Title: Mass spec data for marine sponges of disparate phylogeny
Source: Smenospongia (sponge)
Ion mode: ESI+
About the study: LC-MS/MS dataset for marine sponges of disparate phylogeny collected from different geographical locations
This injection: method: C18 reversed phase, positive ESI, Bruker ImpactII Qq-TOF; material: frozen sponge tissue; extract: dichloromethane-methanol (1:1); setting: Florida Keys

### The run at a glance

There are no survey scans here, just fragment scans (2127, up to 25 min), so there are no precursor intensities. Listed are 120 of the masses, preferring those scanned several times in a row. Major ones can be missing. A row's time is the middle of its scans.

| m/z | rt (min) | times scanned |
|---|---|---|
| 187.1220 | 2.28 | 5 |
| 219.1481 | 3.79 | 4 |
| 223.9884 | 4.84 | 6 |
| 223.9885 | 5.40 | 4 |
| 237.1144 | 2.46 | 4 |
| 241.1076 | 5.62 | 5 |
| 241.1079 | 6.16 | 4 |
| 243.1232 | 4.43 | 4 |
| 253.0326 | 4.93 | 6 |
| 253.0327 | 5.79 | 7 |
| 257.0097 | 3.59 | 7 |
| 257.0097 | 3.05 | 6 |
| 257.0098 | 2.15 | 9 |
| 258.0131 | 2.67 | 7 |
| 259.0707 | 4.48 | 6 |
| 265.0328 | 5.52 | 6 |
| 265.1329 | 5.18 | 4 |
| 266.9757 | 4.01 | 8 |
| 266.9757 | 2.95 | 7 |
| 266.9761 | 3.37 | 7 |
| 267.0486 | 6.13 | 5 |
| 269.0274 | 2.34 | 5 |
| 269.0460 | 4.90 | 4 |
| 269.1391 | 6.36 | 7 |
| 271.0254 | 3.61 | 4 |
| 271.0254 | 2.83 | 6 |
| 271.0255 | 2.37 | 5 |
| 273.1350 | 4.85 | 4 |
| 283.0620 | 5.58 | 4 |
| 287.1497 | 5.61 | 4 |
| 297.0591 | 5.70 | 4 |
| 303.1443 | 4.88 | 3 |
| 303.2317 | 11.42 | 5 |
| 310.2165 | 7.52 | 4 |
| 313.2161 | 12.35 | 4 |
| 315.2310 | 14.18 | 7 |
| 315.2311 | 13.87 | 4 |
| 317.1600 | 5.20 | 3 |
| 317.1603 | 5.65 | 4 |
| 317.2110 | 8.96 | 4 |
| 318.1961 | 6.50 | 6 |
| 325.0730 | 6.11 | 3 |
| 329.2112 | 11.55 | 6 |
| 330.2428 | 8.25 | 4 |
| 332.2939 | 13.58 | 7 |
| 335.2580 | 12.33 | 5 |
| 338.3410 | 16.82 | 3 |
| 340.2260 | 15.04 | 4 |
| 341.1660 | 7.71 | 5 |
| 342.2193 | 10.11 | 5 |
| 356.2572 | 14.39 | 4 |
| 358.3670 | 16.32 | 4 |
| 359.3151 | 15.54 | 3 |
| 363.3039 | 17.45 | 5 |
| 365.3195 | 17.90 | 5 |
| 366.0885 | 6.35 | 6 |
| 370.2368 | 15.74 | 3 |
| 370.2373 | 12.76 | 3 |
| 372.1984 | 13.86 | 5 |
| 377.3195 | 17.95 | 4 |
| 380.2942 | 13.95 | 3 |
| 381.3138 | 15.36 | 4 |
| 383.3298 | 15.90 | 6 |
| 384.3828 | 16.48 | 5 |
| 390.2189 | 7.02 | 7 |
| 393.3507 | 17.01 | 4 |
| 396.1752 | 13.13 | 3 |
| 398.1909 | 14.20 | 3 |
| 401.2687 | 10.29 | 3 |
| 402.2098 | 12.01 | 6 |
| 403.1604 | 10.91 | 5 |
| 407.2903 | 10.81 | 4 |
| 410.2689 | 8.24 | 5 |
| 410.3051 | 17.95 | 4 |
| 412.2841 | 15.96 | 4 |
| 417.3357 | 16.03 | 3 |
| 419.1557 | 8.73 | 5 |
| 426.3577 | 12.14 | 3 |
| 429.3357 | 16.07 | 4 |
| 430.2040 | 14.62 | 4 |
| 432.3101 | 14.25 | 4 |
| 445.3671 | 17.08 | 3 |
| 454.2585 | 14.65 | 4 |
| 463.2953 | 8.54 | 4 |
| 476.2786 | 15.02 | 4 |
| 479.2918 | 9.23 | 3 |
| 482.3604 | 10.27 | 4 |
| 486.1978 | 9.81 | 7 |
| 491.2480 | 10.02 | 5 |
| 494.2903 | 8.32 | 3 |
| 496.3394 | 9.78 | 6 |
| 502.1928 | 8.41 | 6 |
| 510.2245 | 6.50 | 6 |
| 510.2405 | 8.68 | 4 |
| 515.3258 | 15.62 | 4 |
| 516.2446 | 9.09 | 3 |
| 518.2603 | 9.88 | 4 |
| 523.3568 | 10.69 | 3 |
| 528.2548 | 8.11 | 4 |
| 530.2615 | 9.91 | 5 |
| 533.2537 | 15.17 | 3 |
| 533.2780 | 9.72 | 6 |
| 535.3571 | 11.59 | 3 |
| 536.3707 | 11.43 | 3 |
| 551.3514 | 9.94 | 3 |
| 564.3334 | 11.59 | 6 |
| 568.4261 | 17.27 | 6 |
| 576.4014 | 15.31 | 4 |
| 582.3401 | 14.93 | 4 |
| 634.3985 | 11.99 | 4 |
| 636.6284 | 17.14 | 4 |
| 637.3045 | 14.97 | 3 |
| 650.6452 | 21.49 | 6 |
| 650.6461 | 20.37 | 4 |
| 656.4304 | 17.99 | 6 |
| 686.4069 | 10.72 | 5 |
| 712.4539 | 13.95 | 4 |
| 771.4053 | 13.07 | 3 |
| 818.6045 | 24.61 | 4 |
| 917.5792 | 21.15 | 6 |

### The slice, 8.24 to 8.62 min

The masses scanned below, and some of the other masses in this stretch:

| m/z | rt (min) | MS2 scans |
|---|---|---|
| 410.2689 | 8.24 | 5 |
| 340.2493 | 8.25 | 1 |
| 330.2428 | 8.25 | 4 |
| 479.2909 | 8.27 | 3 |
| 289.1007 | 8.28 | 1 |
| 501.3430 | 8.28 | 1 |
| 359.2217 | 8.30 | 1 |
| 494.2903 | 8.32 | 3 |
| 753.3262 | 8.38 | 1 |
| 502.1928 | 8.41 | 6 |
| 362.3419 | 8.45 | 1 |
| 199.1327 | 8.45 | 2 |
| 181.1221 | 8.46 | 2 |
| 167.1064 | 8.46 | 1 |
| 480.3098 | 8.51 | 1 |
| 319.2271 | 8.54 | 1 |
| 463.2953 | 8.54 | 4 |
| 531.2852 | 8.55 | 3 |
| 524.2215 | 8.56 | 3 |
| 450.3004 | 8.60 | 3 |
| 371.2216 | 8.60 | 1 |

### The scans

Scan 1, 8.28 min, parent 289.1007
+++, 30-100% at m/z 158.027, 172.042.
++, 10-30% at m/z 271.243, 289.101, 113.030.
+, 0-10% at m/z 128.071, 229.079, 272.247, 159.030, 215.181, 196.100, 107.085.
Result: Ranked ion formulas (unconfirmed): C15H17N2O2S+, score 0.64. Top candidate: [M+H]+ of C15H16N2O2S. If C15H17N2O2S+: fragments: 229.079 C13H13N2S+, 172.042 C7H10NO2S+, 158.027 C6H8NO2S+, 128.071 C6H10NO2+, 107.085 C8H11+. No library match.

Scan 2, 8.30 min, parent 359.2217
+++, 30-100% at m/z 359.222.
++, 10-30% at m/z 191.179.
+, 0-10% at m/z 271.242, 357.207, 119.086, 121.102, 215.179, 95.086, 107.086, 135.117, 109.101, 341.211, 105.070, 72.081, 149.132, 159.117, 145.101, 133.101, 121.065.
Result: Ion C22H31O4+, likely [M+H]+ of C22H30O4; structure open.
Annotated peaks: 359.222 precursor; 341.211 C22H29O3+ (H2O lost); 271.242 C20H31+ (C2O4 lost); 215.179 C16H23+ (C6H8O4 lost); 159.117 C12H15+; 149.132 C11H17+; 145.101 C11H13+; 135.117 C10H15+; 133.101 C10H13+; 121.102 C9H13+; 121.065 C8H9O+; 119.086 C9H11+; 109.101 C8H13+; 107.086 C8H11+; 105.070 C8H9+; 95.086 C7H11+

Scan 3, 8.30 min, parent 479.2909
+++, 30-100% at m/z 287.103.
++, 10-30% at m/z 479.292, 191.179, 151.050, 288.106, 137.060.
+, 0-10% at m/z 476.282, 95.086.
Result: Ranked ion formulas (unconfirmed): C29H39N2O4+, score 0.21. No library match.

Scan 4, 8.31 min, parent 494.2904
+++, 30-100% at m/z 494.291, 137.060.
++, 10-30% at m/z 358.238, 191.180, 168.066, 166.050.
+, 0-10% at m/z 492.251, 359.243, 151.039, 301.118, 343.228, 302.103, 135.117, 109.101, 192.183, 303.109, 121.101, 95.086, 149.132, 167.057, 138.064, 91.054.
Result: Ion C30H40NO5+, likely [M+H]+ of C30H39NO5; structure open.
Annotated peaks: 494.291 precursor; 358.238 C22H32NO3+ (C8H8O2 lost); 343.228 C22H31O3+ (C8H9NO2 lost); 302.103 C16H16NO5+ (C14H24 lost); 168.066 C8H10NO3+; 166.050 C8H8NO3+; 151.039 C8H7O3+; 149.132 C11H17+; 137.060 C8H9O2+; 135.117 C10H15+; 121.101 C9H13+; 109.101 C8H13+; 95.086 C7H11+; 91.054 C7H7+

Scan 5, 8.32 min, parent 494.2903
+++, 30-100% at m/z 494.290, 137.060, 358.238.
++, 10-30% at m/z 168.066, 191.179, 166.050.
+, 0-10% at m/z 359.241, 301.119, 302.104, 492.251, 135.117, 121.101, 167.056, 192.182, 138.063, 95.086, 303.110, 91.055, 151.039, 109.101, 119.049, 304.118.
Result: Ion C30H40NO5+, likely [M+H]+ of C30H39NO5; structure open.
Annotated peaks: 494.290 precursor; 358.238 C22H32NO3+ (C8H8O2 lost); 304.118 C16H18NO5+ (C14H22 lost); 302.104 C16H16NO5+ (C14H24 lost); 168.066 C8H10NO3+; 166.050 C8H8NO3+; 151.039 C8H7O3+; 137.060 C8H9O2+; 135.117 C10H15+; 121.101 C9H13+; 119.049 C8H7O+; 109.101 C8H13+; 95.086 C7H11+; 91.055 C7H7+

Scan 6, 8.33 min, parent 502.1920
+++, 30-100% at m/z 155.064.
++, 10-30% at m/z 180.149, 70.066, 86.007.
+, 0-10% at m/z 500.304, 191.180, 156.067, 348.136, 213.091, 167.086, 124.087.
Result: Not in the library, but it fragments like a known compound (CC(C)C(=NC(=O)C(C)CCC(=CCl)Cc1ccccc1)C(=O)N1CCCC1c1nccs1) offset by +15.9949 = +O. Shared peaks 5, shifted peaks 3. That gives C26H32ClN3O3S ([M+H]+). The scaffold is a hypothesis.
Annotated peaks: 213.091 C14H13O2+; 155.064 C7H11N2S+; 86.007 C3H4NS+; 70.066 C4H8N+

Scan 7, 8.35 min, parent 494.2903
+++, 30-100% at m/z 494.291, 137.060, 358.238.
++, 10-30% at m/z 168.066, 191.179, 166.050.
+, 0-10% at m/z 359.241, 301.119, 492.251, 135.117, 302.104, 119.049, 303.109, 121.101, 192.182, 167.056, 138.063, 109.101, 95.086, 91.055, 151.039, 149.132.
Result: Ion C30H40NO5+, likely [M+H]+ of C30H39NO5; structure open.
Annotated peaks: 494.291 precursor; 358.238 C22H32NO3+ (C8H8O2 lost); 302.104 C16H16NO5+ (C14H24 lost); 168.066 C8H10NO3+; 166.050 C8H8NO3+; 151.039 C8H7O3+; 149.132 C11H17+; 137.060 C8H9O2+; 135.117 C10H15+; 121.101 C9H13+; 119.049 C8H7O+; 109.101 C8H13+; 95.086 C7H11+; 91.055 C7H7+

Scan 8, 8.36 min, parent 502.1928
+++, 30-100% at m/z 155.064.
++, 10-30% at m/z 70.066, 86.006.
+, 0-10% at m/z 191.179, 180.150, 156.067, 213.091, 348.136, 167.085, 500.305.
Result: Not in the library, but it fragments like a known compound (CC(C)C(=NC(=O)C(C)CCC(=CCl)Cc1ccccc1)C(=O)N1CCCC1c1nccs1) offset by +15.9949 = +O. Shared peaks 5, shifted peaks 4. Formula C26H32ClN3O3S, [M+H]+. The formula is firmer than the structure.
Annotated peaks: 213.091 C14H13O2+; 155.064 C7H11N2S+; 86.006 C3H4NS+; 70.066 C4H8N+

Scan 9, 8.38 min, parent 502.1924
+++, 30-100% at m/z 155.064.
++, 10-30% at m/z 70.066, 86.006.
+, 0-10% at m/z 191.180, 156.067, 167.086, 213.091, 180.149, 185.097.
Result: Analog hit: a known compound | CC(C)C(=NC(=O)C(C)CCC(=CCl)Cc1ccccc1)C(=O)N1CCCC1c1nccs1 | [M+H]+ | delta +15.9949 | +O. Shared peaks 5, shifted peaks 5. Ion C26H33ClN3O3S+, neutral C26H32ClN3O3S. The scaffold is a hypothesis.
Annotated peaks: 213.091 C14H13O2+; 185.097 C13H13O+; 155.064 C7H11N2S+; 86.006 C3H4NS+; 70.066 C4H8N+

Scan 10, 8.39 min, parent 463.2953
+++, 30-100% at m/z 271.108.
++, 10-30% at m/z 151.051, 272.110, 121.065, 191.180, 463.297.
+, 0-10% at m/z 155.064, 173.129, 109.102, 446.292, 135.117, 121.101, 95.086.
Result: Small ions: 135.117 C10H15+, 121.101 C9H13+, 121.065 C8H9O+, 109.102 C8H13+. No formula scored well. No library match.

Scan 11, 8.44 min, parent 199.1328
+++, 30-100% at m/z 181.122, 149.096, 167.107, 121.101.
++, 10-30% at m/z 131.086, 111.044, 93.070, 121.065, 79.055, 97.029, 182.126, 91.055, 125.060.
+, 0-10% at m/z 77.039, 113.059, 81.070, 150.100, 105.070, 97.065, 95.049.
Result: The ion is C11H19O3+.
Annotated peaks: 181.122 C11H17O2+ (H2O lost); 167.107 C10H15O2+ (CH4O lost); 149.096 C10H13O+; 131.086 C10H11+; 125.060 C7H9O2+ (C4H10O lost); 121.101 C9H13+ (C2H6O3 lost); 121.065 C8H9O+; 113.059 C6H9O2+ (C5H10O lost); 111.044 C6H7O2+ (C5H12O lost); 105.070 C8H9+; 97.065 C6H9O+ (C5H10O2 lost); 97.029 C5H5O2+ (C6H14O lost); 95.049 C6H7O+ (C5H12O2 lost); 93.070 C7H9+ (C4H10O3 lost); 91.055 C7H7+; 81.070 C6H9+ (C5H10O3 lost); 79.055 C6H7+ (C5H12O3 lost); 77.039 C6H5+

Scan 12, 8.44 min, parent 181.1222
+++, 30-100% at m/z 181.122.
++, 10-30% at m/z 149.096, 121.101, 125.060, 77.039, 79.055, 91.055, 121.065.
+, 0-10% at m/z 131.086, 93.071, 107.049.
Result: The ion is C11H17O2+.
Annotated peaks: 181.122 precursor; 149.096 C10H13O+ (CH4O lost); 131.086 C10H11+; 125.060 C7H9O2+ (C4H8 lost); 121.101 C9H13+ (C2H4O2 lost); 121.065 C8H9O+ (C3H8O lost); 107.049 C7H7O+ (C4H10O lost); 91.055 C7H7+ (C4H10O2 lost); 79.055 C6H7+ (C5H10O2 lost); 77.039 C6H5+ (C5H12O2 lost)

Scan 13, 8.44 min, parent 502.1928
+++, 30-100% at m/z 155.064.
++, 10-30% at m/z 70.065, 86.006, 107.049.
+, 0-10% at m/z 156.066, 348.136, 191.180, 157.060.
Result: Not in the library, but it fragments like a known compound (CC(C)C(=NC(=O)C(C)CCC(=CCl)Cc1ccccc1)C(=O)N1CCCC1c1nccs1) offset by +15.9949 = +O. (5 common, 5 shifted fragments) That gives C26H32ClN3O3S ([M+H]+). Likely change: an extra oxygen (hydroxylated or oxidized form). The formula is firmer than the structure.
Annotated peaks: 157.060 C6H9N2O3+; 155.064 C7H11N2S+; 107.049 C7H7O+; 86.006 C3H4NS+; 70.065 C4H8N+

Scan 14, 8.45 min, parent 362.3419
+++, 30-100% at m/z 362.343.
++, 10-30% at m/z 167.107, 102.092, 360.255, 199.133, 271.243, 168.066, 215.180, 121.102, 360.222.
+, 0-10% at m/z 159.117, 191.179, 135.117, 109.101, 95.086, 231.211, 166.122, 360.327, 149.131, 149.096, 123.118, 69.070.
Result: Best ion formula, uncertain: C24H44NO+.

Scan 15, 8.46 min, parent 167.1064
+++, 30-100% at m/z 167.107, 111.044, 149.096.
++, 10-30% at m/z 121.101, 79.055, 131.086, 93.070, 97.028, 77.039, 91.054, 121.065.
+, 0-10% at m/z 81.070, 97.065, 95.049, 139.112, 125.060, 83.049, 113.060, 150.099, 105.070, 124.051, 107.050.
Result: The ion is C10H15O2+.
Annotated peaks: 167.107 precursor; 149.096 C10H13O+ (H2O lost); 139.112 C9H15O+ (CO lost); 131.086 C10H11+ (2 H2O lost); 125.060 C7H9O2+ (C3H6 lost); 121.101 C9H13+ (CH2O2 lost); 121.065 C8H9O+ (C2H6O lost); 113.060 C6H9O2+ (C4H6 lost); 111.044 C6H7O2+ (C4H8 lost); 107.050 C7H7O+ (C3H8O lost); 105.070 C8H9+ (C2H6O2 lost); 97.065 C6H9O+ (C4H6O lost); 97.028 C5H5O2+ (C5H10 lost); 95.049 C6H7O+ (C4H8O lost); 93.070 C7H9+ (C3H6O2 lost); 91.054 C7H7+ (C3H8O2 lost); 83.049 C5H7O+ (C5H8O lost); 81.070 C6H9+ (C4H6O2 lost); 79.055 C6H7+ (C4H8O2 lost); 77.039 C6H5+ (C4H10O2 lost)

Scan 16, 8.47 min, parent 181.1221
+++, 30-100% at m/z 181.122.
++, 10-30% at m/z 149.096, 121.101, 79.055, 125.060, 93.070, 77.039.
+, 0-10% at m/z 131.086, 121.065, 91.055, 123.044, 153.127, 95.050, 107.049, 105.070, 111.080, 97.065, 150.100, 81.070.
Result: The ion is C11H17O2+.
Annotated peaks: 181.122 precursor; 153.127 C10H17O+ (CO lost); 149.096 C10H13O+ (CH4O lost); 131.086 C10H11+; 125.060 C7H9O2+ (C4H8 lost); 123.044 C7H7O2+ (C4H10 lost); 121.101 C9H13+ (C2H4O2 lost); 121.065 C8H9O+ (C3H8O lost); 111.080 C7H11O+ (C4H6O lost); 107.049 C7H7O+ (C4H10O lost); 105.070 C8H9+ (C3H8O2 lost); 97.065 C6H9O+ (C5H8O lost); 95.050 C6H7O+ (C5H10O lost); 93.070 C7H9+ (C4H8O2 lost); 91.055 C7H7+ (C4H10O2 lost); 81.070 C6H9+ (C5H8O2 lost); 79.055 C6H7+ (C5H10O2 lost); 77.039 C6H5+ (C5H12O2 lost)

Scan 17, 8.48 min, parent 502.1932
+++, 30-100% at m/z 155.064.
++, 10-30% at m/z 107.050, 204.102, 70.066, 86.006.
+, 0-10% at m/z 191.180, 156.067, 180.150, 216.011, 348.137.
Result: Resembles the [M+H]+ spectrum of a known compound (CC(C)C(=NC(=O)C(C)CCC(=CCl)Cc1ccccc1)C(=O)N1CCCC1c1nccs1, m/z 486.1977); the precursor differs by +O. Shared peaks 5, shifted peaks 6. Likely C26H32ClN3O3S, observed as [M+H]+. The formula is firmer than the structure.
Annotated peaks: 155.064 C7H11N2S+; 107.050 C7H7O+; 86.006 C3H4NS+; 70.066 C4H8N+

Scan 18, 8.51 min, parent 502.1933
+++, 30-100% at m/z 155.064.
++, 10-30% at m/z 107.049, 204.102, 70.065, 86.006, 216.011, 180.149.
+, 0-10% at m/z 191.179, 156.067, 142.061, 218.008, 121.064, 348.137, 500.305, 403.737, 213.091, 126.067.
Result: Level 4: C26H32ClN3O3S | [M+H]+.
Annotated peaks: 216.011 C11H6NO2S+; 213.091 C14H13O2+; 204.102 C12H14NO2+; 180.149 C10H18N3+; 155.064 C7H11N2S+; 142.061 C5H8N3O2+; 126.067 C5H8N3O+; 121.064 C8H9O+; 107.049 C7H7O+; 86.006 C3H4NS+; 70.065 C4H8N+

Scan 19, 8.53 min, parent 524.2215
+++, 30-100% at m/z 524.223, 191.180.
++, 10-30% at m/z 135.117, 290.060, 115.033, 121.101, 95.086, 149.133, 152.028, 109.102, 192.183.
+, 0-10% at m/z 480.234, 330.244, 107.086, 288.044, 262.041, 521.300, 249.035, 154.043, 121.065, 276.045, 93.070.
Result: Precursor loses CO2 to 480.234. Small ions: 149.133 C11H17+, 135.117 C10H15+, 121.101 C9H13+, 109.102 C8H13+, 107.086 C8H11+, 95.086 C7H11+, 93.070 C7H9+. No formula scored well. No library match.

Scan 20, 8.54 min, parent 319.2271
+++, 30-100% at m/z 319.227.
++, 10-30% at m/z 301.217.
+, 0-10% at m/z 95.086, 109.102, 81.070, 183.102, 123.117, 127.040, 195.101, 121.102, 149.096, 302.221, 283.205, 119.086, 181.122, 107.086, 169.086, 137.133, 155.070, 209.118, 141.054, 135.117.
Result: The ion is C20H31O3+.
Annotated peaks: 319.227 precursor; 301.217 C20H29O2+ (H2O lost); 283.205 C20H27O+ (2 H2O lost); 209.118 C12H17O3+ (C8H14 lost); 195.101 C11H15O3+ (C9H16 lost); 183.102 C10H15O3+ (C10H16 lost); 181.122 C11H17O2+ (C9H14O lost); 169.086 C9H13O3+ (C11H18 lost); 155.070 C8H11O3+ (C12H20 lost); 149.096 C10H13O+ (C10H18O2 lost); 141.054 C7H9O3+ (C13H22 lost); 137.133 C10H17+ (C10H14O3 lost); 135.117 C10H15+ (C10H16O3 lost); 127.040 C6H7O3+ (C14H24 lost); 123.117 C9H15+ (C11H16O3 lost); 121.102 C9H13+ (C11H18O3 lost); 119.086 C9H11+; 109.102 C8H13+; 107.086 C8H11+; 95.086 C7H11+; 81.070 C6H9+

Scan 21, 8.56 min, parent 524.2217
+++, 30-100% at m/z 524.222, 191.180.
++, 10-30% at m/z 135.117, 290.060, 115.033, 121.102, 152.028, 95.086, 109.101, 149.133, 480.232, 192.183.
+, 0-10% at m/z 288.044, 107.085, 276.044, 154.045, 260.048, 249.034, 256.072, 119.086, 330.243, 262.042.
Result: Precursor loses CO2 to 480.232. Small ions: 149.133 C11H17+, 135.117 C10H15+, 121.102 C9H13+, 119.086 C9H11+, 109.101 C8H13+, 107.085 C8H11+, 95.086 C7H11+. No formula scored well. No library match.

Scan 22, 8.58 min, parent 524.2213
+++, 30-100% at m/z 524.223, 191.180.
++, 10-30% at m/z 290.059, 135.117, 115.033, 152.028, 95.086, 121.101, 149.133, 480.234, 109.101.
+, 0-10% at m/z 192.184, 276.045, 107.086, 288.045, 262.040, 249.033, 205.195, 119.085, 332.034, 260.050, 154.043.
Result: Precursor loses CO2 to 480.234. Small ions: 149.133 C11H17+, 135.117 C10H15+, 121.101 C9H13+, 119.085 C9H11+, 109.101 C8H13+, 107.086 C8H11+, 95.086 C7H11+. No formula scored well. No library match.

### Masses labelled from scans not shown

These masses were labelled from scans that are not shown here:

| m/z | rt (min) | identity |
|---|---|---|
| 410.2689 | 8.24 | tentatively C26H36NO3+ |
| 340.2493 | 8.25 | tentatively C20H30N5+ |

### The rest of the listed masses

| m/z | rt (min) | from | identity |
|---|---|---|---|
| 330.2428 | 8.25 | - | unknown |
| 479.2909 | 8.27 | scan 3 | unknown |
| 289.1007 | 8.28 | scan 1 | unknown |
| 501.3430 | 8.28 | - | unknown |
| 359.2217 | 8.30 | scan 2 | probably C22H30O4 [M+H]+ |
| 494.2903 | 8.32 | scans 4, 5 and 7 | probably C30H39NO5 [M+H]+ |
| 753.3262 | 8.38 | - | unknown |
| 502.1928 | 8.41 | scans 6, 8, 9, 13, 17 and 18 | probably C26H32ClN3O3S [M+H]+ |
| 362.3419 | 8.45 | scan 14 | tentatively C24H44NO+ |
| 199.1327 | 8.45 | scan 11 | C11H19O3+ |
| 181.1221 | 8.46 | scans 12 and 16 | C11H17O2+ |
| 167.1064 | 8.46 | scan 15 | C10H15O2+ |
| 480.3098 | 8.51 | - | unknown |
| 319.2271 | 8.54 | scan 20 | C20H31O3+ |
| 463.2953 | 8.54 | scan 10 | unknown |
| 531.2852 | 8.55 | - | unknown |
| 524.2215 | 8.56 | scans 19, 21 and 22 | unknown |
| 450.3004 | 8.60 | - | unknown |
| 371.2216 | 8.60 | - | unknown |